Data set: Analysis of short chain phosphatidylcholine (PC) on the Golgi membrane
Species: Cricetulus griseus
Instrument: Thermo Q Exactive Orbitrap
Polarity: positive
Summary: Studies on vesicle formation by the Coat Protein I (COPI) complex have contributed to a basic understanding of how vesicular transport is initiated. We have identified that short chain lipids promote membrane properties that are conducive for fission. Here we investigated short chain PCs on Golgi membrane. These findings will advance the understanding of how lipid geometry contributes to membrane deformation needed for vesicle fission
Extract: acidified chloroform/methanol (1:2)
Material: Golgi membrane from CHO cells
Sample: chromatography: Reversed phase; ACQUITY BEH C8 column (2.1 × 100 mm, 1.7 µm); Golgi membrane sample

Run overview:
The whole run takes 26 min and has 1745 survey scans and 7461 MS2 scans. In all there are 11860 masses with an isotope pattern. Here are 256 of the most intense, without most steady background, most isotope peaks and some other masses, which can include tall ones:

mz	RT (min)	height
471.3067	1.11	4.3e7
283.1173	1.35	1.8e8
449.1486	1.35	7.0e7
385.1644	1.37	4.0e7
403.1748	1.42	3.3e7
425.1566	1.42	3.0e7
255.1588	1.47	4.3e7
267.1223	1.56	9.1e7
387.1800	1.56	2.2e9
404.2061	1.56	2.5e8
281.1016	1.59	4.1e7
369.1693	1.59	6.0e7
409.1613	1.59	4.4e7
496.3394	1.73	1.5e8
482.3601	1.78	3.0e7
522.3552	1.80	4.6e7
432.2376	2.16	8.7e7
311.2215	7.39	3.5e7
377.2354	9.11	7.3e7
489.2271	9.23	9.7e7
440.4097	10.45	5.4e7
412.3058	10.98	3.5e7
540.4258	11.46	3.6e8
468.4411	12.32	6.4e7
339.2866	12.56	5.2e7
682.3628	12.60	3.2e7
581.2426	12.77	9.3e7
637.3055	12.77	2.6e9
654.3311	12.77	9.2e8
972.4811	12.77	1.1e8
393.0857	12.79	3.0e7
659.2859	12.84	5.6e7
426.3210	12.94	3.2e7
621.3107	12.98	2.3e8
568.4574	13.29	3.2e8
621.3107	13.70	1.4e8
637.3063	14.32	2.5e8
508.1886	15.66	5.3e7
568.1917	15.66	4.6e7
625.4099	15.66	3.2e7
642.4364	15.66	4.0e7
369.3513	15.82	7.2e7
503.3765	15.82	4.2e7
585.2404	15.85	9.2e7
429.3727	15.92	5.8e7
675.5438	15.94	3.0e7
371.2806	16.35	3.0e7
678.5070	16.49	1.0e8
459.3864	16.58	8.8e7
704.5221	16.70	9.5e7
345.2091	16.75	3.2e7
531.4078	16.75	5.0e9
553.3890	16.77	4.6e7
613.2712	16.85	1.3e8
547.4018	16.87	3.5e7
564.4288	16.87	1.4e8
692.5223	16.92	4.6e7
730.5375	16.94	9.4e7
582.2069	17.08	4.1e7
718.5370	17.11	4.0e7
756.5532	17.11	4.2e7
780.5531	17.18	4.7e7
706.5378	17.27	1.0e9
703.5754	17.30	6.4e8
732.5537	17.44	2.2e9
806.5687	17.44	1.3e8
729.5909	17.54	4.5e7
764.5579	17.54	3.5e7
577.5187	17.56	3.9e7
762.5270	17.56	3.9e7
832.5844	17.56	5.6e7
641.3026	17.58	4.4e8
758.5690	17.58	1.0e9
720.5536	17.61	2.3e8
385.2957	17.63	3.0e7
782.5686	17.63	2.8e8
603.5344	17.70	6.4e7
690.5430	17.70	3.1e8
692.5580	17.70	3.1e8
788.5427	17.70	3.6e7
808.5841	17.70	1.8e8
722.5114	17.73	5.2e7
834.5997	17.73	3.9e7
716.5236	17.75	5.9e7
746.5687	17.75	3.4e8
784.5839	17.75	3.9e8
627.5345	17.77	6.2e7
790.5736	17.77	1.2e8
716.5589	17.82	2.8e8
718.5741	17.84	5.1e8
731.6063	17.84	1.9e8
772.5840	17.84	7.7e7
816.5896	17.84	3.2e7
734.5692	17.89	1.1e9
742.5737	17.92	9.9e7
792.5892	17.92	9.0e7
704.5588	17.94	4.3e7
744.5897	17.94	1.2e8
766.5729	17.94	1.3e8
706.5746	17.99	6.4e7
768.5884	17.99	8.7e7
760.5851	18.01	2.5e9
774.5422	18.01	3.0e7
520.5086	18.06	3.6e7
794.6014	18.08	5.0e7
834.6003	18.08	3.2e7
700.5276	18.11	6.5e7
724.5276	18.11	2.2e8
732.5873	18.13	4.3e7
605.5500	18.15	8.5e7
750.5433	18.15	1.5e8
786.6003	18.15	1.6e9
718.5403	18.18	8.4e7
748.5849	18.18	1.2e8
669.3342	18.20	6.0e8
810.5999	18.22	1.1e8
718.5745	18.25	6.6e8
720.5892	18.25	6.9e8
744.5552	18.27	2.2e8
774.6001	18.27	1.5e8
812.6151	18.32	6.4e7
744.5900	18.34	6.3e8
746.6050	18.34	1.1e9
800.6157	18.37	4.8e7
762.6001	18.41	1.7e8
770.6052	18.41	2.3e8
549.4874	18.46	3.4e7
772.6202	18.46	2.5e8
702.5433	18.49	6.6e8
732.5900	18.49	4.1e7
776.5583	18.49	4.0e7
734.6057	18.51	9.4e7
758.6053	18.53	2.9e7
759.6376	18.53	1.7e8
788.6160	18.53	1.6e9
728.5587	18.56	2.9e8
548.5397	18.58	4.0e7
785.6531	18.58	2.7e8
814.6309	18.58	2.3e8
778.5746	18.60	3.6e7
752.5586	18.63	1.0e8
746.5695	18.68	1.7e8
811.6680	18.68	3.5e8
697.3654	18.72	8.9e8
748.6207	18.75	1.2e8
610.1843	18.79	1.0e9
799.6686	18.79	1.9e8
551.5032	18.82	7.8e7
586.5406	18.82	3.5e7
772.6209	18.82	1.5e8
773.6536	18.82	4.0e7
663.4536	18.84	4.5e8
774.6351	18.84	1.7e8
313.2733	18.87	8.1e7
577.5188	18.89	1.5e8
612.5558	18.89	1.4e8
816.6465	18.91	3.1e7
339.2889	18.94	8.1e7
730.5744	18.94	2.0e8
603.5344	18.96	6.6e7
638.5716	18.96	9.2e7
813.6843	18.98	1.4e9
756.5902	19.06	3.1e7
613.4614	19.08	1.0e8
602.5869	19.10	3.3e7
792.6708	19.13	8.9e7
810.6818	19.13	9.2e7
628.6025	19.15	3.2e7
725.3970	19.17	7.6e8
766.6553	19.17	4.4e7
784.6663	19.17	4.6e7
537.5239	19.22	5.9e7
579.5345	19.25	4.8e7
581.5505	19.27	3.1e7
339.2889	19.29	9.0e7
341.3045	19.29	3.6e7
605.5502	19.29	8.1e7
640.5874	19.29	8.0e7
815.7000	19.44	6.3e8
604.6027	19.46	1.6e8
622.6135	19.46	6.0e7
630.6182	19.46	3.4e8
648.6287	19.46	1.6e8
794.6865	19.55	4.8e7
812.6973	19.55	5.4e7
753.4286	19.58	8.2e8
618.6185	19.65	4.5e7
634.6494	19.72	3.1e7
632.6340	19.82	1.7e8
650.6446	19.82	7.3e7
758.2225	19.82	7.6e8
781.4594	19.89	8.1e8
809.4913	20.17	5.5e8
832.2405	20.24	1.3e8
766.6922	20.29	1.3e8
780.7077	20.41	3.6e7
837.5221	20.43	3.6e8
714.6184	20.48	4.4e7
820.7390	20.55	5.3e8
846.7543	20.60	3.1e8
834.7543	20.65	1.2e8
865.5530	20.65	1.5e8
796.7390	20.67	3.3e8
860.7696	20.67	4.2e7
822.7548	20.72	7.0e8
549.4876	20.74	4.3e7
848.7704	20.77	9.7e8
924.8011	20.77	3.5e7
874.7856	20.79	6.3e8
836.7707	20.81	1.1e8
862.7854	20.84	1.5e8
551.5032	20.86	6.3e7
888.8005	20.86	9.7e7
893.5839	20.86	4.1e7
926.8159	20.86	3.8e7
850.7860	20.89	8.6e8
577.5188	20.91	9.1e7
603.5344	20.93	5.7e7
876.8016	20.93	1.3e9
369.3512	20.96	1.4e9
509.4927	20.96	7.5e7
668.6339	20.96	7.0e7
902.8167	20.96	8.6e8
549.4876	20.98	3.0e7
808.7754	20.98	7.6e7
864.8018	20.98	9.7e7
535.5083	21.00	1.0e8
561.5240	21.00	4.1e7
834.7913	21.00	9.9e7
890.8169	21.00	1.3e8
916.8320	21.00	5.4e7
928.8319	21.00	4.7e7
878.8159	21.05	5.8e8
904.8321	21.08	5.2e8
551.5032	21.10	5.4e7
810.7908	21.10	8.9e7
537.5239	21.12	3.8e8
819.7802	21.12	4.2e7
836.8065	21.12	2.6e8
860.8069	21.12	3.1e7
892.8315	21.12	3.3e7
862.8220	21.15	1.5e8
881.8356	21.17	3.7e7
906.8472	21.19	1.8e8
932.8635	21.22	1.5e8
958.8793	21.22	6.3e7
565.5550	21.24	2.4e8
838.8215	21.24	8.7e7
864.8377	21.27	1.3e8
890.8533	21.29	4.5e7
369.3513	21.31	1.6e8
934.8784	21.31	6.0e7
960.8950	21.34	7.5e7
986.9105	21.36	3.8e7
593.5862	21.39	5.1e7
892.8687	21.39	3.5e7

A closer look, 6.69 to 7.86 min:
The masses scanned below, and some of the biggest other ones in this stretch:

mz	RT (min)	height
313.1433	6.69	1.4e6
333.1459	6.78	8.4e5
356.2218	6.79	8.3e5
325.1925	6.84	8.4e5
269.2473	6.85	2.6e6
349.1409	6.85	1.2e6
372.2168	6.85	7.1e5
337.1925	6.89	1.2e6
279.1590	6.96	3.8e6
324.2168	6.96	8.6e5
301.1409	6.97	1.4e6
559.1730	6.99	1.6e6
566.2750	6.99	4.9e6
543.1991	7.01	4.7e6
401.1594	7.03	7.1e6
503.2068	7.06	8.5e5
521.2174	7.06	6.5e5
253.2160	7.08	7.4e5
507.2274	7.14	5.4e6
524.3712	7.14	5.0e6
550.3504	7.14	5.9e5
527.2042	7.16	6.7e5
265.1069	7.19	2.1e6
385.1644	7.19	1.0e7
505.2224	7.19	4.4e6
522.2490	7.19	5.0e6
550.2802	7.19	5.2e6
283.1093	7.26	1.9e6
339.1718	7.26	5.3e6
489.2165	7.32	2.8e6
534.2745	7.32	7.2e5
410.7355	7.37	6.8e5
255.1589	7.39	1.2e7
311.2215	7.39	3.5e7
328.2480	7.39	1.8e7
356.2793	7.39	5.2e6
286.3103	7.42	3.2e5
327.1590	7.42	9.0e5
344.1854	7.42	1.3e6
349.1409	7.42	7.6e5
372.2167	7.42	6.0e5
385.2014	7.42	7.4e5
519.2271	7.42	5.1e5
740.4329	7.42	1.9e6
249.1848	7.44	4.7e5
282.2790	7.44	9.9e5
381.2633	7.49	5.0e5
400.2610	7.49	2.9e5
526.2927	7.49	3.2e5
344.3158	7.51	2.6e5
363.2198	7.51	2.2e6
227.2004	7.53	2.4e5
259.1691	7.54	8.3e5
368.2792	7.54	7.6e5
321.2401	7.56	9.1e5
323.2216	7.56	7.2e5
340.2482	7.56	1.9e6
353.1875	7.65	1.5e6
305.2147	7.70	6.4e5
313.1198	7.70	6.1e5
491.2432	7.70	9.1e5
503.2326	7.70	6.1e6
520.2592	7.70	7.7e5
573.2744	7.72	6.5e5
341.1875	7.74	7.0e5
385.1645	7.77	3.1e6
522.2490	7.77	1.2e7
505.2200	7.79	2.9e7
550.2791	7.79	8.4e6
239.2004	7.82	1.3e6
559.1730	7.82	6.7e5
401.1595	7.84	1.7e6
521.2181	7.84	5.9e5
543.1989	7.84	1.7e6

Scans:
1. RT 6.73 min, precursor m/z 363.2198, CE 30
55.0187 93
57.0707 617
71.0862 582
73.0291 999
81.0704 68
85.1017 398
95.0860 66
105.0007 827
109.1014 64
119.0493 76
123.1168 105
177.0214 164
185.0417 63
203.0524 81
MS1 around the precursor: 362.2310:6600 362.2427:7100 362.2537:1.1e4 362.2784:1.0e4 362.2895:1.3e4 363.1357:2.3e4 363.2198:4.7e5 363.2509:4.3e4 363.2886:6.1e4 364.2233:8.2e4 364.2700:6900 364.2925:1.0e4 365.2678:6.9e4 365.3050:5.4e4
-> Ion C18H35O5S+, likely [M+H]+ of C18H34O5S; structure open.
Peak assignments: 55.0187 C3H3O+; 57.0707 C4H9+; 71.0862 C5H11+; 73.0291 C3H5O2+; 81.0704 C6H9+; 85.1017 C6H13+; 95.0860 C7H11+; 105.0007 C3H5O2S+; 109.1014 C8H13+; 119.0493 C8H7O+; 177.0214 C6H9O4S+

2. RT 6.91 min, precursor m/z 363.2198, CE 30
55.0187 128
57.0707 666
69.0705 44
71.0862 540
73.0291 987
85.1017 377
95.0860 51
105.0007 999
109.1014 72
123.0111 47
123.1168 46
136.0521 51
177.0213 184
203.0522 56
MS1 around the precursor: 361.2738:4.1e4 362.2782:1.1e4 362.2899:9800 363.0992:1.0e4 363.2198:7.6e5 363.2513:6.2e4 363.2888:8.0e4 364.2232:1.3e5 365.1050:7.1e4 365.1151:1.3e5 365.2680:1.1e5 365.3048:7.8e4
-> Ion C18H35O5S+, likely [M+H]+ of C18H34O5S; structure open.
Peak assignments: 55.0187 C3H3O+; 57.0707 C4H9+; 69.0705 C5H9+; 71.0862 C5H11+; 73.0291 C3H5O2+; 85.1017 C6H13+; 95.0860 C7H11+; 105.0007 C3H5O2S+; 109.1014 C8H13+; 123.0111 C3H7O3S+; 177.0213 C6H9O4S+

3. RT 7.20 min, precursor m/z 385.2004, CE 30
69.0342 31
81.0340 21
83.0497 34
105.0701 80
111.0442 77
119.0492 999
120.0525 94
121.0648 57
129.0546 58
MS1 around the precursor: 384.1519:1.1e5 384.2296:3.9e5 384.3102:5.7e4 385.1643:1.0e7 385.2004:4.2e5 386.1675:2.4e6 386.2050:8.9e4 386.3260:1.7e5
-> This mass peaks at the same time as that of scan 1, and the two masses fit one molecule, C18H34O5S, as [M+H]+ there and [M+Na]+ here. That would make the ion C18H34NaO5S+.
Peak assignments: 105.0701 C8H9+; 111.0442 C6H7O2+; 119.0492 C8H7O+; 121.0648 C8H9O+; 129.0546 C6H9O3+

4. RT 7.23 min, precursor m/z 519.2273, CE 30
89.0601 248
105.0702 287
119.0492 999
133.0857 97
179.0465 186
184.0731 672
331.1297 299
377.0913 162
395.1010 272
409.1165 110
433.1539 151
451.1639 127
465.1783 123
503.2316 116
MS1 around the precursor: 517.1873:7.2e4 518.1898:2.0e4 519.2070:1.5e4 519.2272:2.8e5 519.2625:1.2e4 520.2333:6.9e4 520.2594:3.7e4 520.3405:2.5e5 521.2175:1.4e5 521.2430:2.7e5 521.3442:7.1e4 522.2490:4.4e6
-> Fragments with one fitting formula: 105.0702 C8H9+, 89.0601 C4H9O2+. Commonly read as 89.0601 (polyethylene glycol unit), though other structures fit.

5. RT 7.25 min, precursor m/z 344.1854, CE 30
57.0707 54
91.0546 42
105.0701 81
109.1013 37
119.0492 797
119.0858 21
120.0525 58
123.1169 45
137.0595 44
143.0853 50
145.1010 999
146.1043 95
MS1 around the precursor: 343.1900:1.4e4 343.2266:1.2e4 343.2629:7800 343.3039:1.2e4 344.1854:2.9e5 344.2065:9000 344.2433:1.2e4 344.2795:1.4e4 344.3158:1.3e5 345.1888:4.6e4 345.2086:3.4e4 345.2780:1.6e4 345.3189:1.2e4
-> Ion C20H26NO4+, likely [M+NH4]+ of C20H22O4; structure open.
Peak assignments: 57.0707 C4H9+; 91.0546 C7H7+; 105.0701 C8H9+; 119.0492 C8H7O+; 137.0595 C8H9O2+; 143.0853 C11H11+; 145.1010 C11H13+

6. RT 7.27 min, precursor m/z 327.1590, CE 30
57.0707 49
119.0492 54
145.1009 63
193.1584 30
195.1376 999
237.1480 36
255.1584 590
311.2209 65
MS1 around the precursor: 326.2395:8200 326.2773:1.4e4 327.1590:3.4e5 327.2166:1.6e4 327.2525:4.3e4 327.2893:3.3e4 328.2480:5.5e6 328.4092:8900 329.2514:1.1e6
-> Ion formula C20H23O4+; adduct and structure open.
Peak assignments: 57.0707 C4H9+; 119.0492 C8H7O+; 145.1009 C11H13+; 195.1376 C12H19O2+

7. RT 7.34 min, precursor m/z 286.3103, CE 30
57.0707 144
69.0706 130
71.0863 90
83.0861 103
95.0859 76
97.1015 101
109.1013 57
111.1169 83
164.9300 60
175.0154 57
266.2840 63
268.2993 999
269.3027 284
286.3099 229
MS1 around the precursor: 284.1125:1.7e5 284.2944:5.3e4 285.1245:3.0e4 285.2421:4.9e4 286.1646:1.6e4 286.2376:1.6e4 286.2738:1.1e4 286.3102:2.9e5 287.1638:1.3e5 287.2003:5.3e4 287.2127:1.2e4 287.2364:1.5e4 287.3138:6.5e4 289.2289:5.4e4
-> Ion formula C18H40NO+; adduct and structure open.

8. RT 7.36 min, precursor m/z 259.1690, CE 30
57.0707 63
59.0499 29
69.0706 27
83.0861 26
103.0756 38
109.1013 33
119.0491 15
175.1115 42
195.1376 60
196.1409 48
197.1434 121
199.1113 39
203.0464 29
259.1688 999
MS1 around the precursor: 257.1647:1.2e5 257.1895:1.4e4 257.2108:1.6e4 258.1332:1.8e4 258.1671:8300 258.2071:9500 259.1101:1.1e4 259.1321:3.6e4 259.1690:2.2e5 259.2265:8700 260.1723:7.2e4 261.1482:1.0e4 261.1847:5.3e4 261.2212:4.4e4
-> Ion formula probably C17H23O2+.
Peak assignments: 57.0707 C4H9+; 59.0499 C3H7O+; 69.0706 C5H9+; 83.0861 C6H11+; 103.0756 C5H11O2+; 109.1013 C8H13+; 119.0491 C8H7O+; 175.1115 C12H15O+; 195.1376 C12H19O2+; 199.1113 C14H15O+; 259.1688 precursor

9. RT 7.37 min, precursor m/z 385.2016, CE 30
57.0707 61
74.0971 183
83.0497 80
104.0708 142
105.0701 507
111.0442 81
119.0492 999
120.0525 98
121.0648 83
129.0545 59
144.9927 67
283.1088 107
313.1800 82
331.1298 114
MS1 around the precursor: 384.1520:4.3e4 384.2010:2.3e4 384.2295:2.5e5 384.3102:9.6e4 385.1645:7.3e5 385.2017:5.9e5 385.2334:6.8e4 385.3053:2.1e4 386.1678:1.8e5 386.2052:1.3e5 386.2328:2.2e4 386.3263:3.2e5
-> This mass peaks at the same time as that of scan 1, and together they fit one molecule, C18H34O5S, as [M+H]+ there and [M+Na]+ here. That would make the ion C18H34NaO5S+.
Peak assignments: 57.0707 C4H9+; 83.0497 C5H7O+; 105.0701 C8H9+; 111.0442 C6H7O2+; 119.0492 C8H7O+; 121.0648 C8H9O+; 129.0545 C6H9O3+; 144.9927 C3H6NaO3S+

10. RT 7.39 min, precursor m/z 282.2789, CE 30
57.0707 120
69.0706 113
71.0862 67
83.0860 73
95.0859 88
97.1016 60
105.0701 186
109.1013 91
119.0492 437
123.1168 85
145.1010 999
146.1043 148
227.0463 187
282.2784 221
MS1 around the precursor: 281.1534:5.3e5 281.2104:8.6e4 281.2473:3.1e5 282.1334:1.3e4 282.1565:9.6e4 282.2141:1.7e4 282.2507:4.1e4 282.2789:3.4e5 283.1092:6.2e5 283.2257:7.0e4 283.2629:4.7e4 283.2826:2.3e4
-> Ion formula probably C18H36NO+.

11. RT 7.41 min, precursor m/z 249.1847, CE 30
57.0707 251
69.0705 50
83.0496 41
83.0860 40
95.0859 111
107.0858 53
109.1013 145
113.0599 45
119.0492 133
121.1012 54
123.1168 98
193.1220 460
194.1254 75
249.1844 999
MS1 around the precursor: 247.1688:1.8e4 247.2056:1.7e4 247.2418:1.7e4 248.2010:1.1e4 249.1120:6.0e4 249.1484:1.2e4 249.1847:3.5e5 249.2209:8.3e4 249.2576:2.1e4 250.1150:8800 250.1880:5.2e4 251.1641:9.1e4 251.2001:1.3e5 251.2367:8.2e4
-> [M+H]+ of C16H24O2, probably 3',5'-Bis(tert-butyl)-4'-hydroxyacetophenone, CC(=O)c1cc(C(C)(C)C)c(O)c(C(C)(C)C)c1.
Candidates for C16H24O2 [M+H]+, with the chance of each: 3',5'-Bis(tert-butyl)-4'-hydroxyacetophenone, CC(=O)c1cc(C(C)(C)C)c(O)c(C(C)(C)C)c1, p=0.76; 2,6-ditert-butyl-4-[(Z)-2-hydroxyethenyl]phenol, CC(C)(C)c1cc(C=CO)cc(C(C)(C)C)c1O, p=0.05; not listed, p=0.19
Peak assignments: 57.0707 C4H9+; 69.0705 C5H9+; 83.0496 C5H7O+; 83.0860 C6H11+; 95.0859 C7H11+; 107.0858 C8H11+; 109.1013 C8H13+; 113.0599 C6H9O2+; 119.0492 C8H7O+; 121.1012 C9H13+; 193.1220 C12H17O2+; 249.1844 precursor

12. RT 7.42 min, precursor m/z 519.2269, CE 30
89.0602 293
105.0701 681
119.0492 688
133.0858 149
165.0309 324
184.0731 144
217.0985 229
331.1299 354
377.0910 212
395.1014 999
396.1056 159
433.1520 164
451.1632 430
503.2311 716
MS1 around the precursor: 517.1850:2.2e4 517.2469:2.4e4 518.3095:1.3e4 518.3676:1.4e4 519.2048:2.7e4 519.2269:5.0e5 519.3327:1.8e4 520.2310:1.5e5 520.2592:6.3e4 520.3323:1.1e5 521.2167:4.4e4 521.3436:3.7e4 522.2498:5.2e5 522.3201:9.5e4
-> Fragments with one fitting formula: 133.0858 C6H13O3+, 105.0701 C8H9+, 89.0602 C4H9O2+. Commonly read as 89.0602 (polyethylene glycol unit), though other structures fit.

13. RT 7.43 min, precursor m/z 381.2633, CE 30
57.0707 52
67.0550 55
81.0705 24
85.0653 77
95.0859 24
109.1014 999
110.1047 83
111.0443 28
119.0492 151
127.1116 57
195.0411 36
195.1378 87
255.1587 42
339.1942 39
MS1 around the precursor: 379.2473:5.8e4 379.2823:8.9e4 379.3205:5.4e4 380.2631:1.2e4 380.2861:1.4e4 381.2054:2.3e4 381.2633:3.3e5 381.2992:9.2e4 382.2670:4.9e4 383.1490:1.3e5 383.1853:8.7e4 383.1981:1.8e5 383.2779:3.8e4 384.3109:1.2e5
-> Ion formula probably C22H37O5+.
Peak assignments: 57.0707 C4H9+; 67.0550 C5H7+; 85.0653 C5H9O+; 109.1014 C8H13+; 119.0492 C8H7O+; 127.1116 C8H15O+; 195.1378 C12H19O2+; 255.1587 C14H23O4+

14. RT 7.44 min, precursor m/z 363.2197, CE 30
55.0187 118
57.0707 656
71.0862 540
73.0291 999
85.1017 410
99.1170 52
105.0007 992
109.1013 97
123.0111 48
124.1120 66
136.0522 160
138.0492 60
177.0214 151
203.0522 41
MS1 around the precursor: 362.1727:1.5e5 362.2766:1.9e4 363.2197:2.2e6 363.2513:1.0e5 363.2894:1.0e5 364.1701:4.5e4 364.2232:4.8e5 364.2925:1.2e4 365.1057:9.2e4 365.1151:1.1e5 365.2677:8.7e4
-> Ion formula probably C18H35O5S+.
Candidates for C18H34O5S [M+H]+, with the chance of each: CCCCCCCCCCCCOC(=O)CCS(=O)CCC(=O)O (in silico), p=0.17; not listed, p=0.83
Peak assignments: 55.0187 C3H3O+; 57.0707 C4H9+; 71.0862 C5H11+; 73.0291 C3H5O2+; 85.1017 C6H13+; 99.1170 C7H15+; 105.0007 C3H5O2S+; 109.1013 C8H13+; 123.0111 C3H7O3S+; 136.0522 C8H8O2+•; 177.0214 C6H9O4S+

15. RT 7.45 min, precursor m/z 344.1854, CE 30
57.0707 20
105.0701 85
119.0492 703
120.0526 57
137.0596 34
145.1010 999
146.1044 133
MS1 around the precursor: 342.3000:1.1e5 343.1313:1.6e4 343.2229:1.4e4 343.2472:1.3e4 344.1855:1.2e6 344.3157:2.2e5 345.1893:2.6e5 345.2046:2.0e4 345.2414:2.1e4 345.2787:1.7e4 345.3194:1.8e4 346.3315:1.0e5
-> Ion formula C20H26NO4+; adduct and structure open.
Peak assignments: 105.0701 C8H9+; 119.0492 C8H7O+; 145.1010 C11H13+

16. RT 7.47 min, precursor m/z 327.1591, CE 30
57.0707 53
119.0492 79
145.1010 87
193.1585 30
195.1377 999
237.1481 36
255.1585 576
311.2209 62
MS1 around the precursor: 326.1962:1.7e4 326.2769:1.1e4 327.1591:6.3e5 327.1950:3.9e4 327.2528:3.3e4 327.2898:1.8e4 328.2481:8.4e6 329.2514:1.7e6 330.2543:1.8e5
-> Ion formula C20H23O4+; adduct and structure open.
Peak assignments: 57.0707 C4H9+; 119.0492 C8H7O+; 145.1010 C11H13+; 195.1377 C12H19O2+

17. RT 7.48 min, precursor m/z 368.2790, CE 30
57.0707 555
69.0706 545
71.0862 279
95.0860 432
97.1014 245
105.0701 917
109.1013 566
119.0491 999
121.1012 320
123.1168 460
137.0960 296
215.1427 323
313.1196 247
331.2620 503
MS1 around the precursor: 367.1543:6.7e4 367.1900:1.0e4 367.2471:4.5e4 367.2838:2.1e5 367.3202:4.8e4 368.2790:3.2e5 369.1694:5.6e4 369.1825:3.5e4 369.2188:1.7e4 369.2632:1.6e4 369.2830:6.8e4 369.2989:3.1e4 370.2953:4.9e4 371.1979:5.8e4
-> Ion formula probably C21H38NO4+.
Peak assignments: 57.0707 C4H9+; 69.0706 C5H9+; 71.0862 C5H11+; 95.0860 C7H11+; 97.1014 C7H13+; 105.0701 C8H9+; 109.1013 C8H13+; 119.0491 C8H7O+; 121.1012 C9H13+; 137.0960 C9H13O+

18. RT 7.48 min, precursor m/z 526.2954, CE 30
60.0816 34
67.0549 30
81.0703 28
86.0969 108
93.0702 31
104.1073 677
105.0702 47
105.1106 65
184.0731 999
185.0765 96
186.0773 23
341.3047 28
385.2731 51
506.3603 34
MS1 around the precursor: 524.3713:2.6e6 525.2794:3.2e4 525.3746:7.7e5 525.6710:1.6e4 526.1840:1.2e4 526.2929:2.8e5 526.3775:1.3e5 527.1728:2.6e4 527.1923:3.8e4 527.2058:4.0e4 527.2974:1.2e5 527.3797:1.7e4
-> Fragments with one fitting formula: 104.1073 C5H14NO+, 86.0969 C5H12N+. Commonly read as 104.1073 (choline), though other structures fit.

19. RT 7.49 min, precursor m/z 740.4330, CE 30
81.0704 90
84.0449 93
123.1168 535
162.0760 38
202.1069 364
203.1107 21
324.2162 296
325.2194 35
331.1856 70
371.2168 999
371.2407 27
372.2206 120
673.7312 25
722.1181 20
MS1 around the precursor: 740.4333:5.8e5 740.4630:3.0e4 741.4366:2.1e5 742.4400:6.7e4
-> Fragments with one fitting formula: 84.0449 C4H6NO+, 81.0704 C6H9+.

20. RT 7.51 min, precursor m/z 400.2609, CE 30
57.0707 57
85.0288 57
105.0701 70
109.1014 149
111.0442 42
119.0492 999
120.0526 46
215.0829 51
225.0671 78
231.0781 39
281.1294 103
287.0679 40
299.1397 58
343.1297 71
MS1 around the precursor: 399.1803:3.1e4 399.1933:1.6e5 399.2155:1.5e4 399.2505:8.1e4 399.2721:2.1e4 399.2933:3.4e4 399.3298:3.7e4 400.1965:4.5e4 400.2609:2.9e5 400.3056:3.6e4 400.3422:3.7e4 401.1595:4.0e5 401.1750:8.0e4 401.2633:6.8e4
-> Tentative formulas, best first: C21H39NO4P+, score 0.67. Assuming C21H39NO4P+: assigned ions: 215.0829 C10H16O3P+, 119.0492 C8H7O+, 109.1014 C8H13+, 105.0701 C8H9+, 57.0707 C4H9+.

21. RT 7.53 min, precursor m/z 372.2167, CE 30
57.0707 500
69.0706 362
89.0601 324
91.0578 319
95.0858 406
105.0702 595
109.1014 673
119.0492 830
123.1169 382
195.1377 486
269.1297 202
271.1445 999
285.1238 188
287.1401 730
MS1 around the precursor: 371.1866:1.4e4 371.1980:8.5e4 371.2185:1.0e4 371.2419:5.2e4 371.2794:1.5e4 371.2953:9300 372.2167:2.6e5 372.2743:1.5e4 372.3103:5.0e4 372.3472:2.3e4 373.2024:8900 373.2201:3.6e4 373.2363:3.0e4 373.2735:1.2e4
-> Ion formula probably C22H30NO4+.
Peak assignments: 57.0707 C4H9+; 69.0706 C5H9+; 95.0858 C7H11+; 105.0702 C8H9+; 109.1014 C8H13+; 119.0492 C8H7O+; 195.1377 C12H19O2+

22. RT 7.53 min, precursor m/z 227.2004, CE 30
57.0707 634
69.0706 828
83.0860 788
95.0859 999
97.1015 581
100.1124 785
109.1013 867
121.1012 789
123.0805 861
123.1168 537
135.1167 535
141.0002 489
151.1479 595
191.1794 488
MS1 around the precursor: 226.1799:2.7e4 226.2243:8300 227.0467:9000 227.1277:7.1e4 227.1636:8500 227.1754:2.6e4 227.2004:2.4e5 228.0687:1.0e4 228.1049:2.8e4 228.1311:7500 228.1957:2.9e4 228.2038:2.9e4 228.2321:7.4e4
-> Ion C14H27O2+, likely [M+H]+ of C14H26O2; structure open.
Peak assignments: 57.0707 C4H9+; 69.0706 C5H9+; 83.0860 C6H11+; 95.0859 C7H11+; 97.1015 C7H13+; 109.1013 C8H13+; 121.1012 C9H13+; 123.0805 C8H11O+; 151.1479 C11H19+; 191.1794 C14H23+

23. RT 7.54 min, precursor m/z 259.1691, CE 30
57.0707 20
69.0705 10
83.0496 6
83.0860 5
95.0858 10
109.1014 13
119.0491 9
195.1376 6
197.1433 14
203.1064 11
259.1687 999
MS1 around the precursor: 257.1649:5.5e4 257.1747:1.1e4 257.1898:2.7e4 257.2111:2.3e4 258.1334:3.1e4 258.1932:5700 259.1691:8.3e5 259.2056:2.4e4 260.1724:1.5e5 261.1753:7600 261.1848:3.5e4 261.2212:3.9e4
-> Ion formula probably C17H23O2+.
Peak assignments: 57.0707 C4H9+; 69.0705 C5H9+; 83.0496 C5H7O+; 83.0860 C6H11+; 95.0858 C7H11+; 109.1014 C8H13+; 119.0491 C8H7O+; 195.1376 C12H19O2+; 203.1064 C13H15O2+; 259.1687 precursor

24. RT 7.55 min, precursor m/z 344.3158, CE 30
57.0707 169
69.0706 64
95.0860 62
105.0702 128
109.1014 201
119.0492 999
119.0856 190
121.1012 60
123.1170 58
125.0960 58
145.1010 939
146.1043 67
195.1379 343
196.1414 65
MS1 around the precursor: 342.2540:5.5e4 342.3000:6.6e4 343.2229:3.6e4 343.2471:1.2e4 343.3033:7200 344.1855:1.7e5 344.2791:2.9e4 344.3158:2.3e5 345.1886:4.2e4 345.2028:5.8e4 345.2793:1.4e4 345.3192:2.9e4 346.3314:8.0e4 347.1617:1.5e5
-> Ion formula probably C20H42NO3+.
Peak assignments: 57.0707 C4H9+; 69.0706 C5H9+; 95.0860 C7H11+; 105.0702 C8H9+; 109.1014 C8H13+; 119.0856 C9H11+; 121.1012 C9H13+; 125.0960 C8H13O+; 145.1010 C11H13+

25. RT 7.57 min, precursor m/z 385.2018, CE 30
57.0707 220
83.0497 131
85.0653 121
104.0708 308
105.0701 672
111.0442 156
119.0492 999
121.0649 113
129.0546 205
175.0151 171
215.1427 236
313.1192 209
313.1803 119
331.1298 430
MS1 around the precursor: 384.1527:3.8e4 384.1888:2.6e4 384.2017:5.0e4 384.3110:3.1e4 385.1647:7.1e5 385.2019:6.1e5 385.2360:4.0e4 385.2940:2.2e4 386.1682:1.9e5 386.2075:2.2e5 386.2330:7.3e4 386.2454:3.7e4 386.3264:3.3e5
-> This mass peaks at the same time as that of scan 1, and the two masses fit one molecule, C18H34O5S, as [M+H]+ there and [M+Na]+ here. The ion is then C18H34NaO5S+.
Peak assignments: 57.0707 C4H9+; 83.0497 C5H7O+; 85.0653 C5H9O+; 105.0701 C8H9+; 111.0442 C6H7O2+; 119.0492 C8H7O+; 121.0649 C8H9O+; 129.0546 C6H9O3+; 215.1427 C15H19O+; 313.1803 C15H30NaO3S+

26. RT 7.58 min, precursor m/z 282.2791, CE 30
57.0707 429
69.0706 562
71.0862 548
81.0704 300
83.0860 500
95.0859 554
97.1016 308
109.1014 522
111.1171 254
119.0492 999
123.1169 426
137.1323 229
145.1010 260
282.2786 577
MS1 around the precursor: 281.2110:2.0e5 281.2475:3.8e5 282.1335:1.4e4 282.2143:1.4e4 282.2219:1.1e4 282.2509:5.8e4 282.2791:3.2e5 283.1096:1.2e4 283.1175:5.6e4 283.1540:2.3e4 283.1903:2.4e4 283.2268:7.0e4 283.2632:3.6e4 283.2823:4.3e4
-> Ion formula C18H36NO+; adduct and structure open.
Peak assignments: 57.0707 C4H9+; 69.0706 C5H9+; 71.0862 C5H11+; 81.0704 C6H9+; 83.0860 C6H11+; 95.0859 C7H11+; 97.1016 C7H13+; 109.1014 C8H13+; 111.1171 C8H15+; 137.1323 C10H17+; 282.2786 precursor

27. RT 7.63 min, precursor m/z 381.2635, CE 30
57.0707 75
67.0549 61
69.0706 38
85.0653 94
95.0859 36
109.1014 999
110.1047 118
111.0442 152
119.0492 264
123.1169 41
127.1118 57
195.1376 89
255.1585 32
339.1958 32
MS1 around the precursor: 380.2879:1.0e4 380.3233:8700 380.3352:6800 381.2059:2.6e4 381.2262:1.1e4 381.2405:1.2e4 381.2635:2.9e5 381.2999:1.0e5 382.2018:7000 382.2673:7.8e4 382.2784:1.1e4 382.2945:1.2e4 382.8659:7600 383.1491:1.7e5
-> Ion formula probably C22H37O5+.
Peak assignments: 57.0707 C4H9+; 67.0549 C5H7+; 85.0653 C5H9O+; 109.1014 C8H13+; 111.0442 C6H7O2+; 119.0492 C8H7O+; 127.1118 C8H15O+; 195.1376 C12H19O2+

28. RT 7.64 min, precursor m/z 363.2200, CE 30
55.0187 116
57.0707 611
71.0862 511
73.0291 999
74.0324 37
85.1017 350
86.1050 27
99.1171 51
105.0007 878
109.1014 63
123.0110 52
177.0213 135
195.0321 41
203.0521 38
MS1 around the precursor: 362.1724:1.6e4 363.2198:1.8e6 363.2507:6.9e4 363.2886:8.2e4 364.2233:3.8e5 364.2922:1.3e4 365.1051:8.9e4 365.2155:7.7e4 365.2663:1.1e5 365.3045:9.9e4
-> Ion formula probably C18H35O5S+.
Candidates for C18H34O5S [M+H]+, with the chance of each: CCCCCCCCCCCCOC(=O)CCS(=O)CCC(=O)O (in silico), p=0.17; not listed, p=0.83
Peak assignments: 55.0187 C3H3O+; 57.0707 C4H9+; 71.0862 C5H11+; 73.0291 C3H5O2+; 85.1017 C6H13+; 99.1171 C7H15+; 105.0007 C3H5O2S+; 109.1014 C8H13+; 123.0110 C3H7O3S+; 177.0213 C6H9O4S+; 195.0321 C6H11O5S+

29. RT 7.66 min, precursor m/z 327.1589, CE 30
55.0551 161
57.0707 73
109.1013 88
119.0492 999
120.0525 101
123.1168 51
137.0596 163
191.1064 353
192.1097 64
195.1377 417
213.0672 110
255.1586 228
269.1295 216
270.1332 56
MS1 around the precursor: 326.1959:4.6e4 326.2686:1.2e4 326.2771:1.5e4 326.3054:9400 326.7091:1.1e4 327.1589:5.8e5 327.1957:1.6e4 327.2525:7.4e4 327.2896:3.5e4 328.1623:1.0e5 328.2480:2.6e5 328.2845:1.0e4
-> Ion C20H23O4+, likely [M+H]+ of C20H22O4; structure open. Likely class: Benzene and substituted derivatives.
Peak assignments: 55.0551 C4H7+; 57.0707 C4H9+; 109.1013 C8H13+; 119.0492 C8H7O+; 137.0596 C8H9O2+; 191.1064 C12H15O2+; 195.1377 C12H19O2+

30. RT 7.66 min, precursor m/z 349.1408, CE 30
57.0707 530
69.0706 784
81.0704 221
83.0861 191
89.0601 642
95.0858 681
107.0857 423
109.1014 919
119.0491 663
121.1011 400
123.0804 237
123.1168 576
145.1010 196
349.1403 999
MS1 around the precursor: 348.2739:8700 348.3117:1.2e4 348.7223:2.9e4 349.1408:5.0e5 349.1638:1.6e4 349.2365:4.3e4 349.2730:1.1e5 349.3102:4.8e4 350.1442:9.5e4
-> This mass peaks at the same time as that of scan 5, and the two masses fit one molecule, C20H22O4, as [M+NH4]+ there and [M+Na]+ here. That would make the ion C20H22NaO4+.
Peak assignments: 57.0707 C4H9+; 69.0706 C5H9+; 81.0704 C6H9+; 83.0861 C6H11+; 95.0858 C7H11+; 107.0857 C8H11+; 109.1014 C8H13+; 119.0491 C8H7O+; 121.1011 C9H13+; 123.0804 C8H11O+; 145.1010 C11H13+; 349.1403 precursor

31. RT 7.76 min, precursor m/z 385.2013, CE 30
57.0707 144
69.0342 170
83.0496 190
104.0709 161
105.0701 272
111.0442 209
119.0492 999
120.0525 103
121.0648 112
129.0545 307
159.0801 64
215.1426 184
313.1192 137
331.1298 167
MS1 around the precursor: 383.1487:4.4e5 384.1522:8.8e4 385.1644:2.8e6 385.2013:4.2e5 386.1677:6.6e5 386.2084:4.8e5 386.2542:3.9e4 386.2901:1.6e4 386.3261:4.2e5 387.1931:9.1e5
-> This mass peaks at the same time as that of scan 1, and together they fit one molecule, C18H34O5S, as [M+H]+ there and [M+Na]+ here. Going by this scan only: Fragments with one fitting formula: 129.0545 C6H9O3+, 121.0648 C8H9O+, 111.0442 C6H7O2+, 105.0701 C8H9+, 104.0709 C4H10NO2+, 83.0496 C5H7O+, 69.0342 C4H5O+. The spectrum may be mixed.

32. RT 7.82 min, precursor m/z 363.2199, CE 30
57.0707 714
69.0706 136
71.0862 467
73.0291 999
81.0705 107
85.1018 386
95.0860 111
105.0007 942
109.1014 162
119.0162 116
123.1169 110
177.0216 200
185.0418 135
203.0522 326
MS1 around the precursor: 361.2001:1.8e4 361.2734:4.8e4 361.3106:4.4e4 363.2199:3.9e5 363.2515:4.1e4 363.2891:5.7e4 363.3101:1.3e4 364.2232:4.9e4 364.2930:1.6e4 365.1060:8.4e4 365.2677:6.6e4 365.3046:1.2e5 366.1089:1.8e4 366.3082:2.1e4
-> Ion C18H35O5S+, likely [M+H]+ of C18H34O5S; structure open.
Peak assignments: 57.0707 C4H9+; 69.0706 C5H9+; 71.0862 C5H11+; 73.0291 C3H5O2+; 81.0705 C6H9+; 85.1018 C6H13+; 95.0860 C7H11+; 105.0007 C3H5O2S+; 109.1014 C8H13+; 119.0162 C4H7O2S+; 177.0216 C6H9O4S+

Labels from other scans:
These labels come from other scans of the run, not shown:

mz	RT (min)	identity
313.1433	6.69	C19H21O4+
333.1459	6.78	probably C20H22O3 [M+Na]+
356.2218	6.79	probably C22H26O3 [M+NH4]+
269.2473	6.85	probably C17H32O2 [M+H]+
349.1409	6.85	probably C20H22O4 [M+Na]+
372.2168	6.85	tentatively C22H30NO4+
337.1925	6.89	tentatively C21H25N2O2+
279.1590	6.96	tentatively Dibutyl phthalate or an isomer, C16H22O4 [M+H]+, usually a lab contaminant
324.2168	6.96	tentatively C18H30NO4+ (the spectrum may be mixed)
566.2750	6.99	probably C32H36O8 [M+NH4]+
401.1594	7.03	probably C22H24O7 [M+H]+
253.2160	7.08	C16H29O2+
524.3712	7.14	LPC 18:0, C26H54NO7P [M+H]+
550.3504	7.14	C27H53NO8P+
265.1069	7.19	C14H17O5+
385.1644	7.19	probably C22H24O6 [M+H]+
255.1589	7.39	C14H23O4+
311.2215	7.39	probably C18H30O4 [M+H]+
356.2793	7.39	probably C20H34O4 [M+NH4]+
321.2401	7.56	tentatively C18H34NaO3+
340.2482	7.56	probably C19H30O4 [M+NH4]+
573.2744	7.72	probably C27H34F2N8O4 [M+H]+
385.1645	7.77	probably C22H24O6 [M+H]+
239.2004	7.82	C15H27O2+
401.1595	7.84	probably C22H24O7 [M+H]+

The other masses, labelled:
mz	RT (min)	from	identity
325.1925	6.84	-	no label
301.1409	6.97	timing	probably [M+Na]+ of the molecule that gives 279.1590 (tentatively Dibutyl phthalate or an isomer), usually a lab contaminant
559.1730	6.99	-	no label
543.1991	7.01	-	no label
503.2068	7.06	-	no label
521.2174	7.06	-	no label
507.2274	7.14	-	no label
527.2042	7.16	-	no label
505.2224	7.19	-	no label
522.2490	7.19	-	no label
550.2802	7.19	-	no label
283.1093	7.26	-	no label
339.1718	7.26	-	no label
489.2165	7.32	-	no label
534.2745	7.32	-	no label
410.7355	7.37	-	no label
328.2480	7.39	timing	probably [M+NH4]+ of the molecule that gives 311.2215 (C18H30O4)
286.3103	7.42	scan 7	probably C18H40NO+
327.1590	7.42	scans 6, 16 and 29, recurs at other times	probably C20H22O4 [M+H]+ (perhaps background, or a peak's tail)
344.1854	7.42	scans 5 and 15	probably C20H22O4 [M+NH4]+
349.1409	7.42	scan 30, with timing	probably [M+Na]+ of the molecule that gives 344.1854 (C20H22O4)
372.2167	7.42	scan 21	tentatively C22H30NO4+
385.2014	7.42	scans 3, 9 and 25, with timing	probably [M+Na]+ of the molecule that gives 363.2198 (C18H34O5S)
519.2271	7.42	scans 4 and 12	no label
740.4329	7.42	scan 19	no label
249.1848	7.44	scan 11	likely 3',5'-Bis(tert-butyl)-4'-hydroxyacetophenone, C16H24O2 [M+H]+, usually a lab contaminant
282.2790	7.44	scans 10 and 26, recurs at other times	tentatively C18H36NO+ (perhaps background, or a peak's tail)
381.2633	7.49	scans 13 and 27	tentatively C22H37O5+
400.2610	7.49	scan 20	no label
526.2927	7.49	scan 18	no label
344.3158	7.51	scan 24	tentatively C20H42NO3+
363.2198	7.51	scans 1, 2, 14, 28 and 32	probably C18H34O5S [M+H]+
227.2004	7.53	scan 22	probably C14H26O2 [M+H]+
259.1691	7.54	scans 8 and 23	tentatively C17H23O2+
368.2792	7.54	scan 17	tentatively C21H38NO4+
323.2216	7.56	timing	probably [M+H]+ of the molecule that gives 340.2482 (C19H30O4)
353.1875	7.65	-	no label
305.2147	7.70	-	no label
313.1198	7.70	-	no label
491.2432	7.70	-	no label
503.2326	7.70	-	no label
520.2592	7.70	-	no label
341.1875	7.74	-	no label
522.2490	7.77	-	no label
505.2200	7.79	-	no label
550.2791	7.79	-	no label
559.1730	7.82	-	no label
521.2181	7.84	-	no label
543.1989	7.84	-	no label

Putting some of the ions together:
- At 6.96 min, 2 masses probably come from one molecule, tentatively Dibutyl phthalate or an isomer (C16H22O4), usually a lab contaminant: 279.1590 [M+H]+ and 301.1409 [M+Na]+.
- At 7.39 min, 2 masses probably come from one molecule, C18H30O4: 311.2215 [M+H]+ and 328.2480 [M+NH4]+.
- At 7.42 min, 2 masses probably come from one molecule, C20H22O4: 344.1854 [M+NH4]+ and 349.1409 [M+Na]+.
- At 7.51 min, 2 masses probably come from one molecule, C18H34O5S: 363.2198 [M+H]+ and 385.2014 [M+Na]+.
- At 7.56 min, 2 masses probably come from one molecule, C19H30O4: 340.2482 [M+NH4]+ and 323.2216 [M+H]+.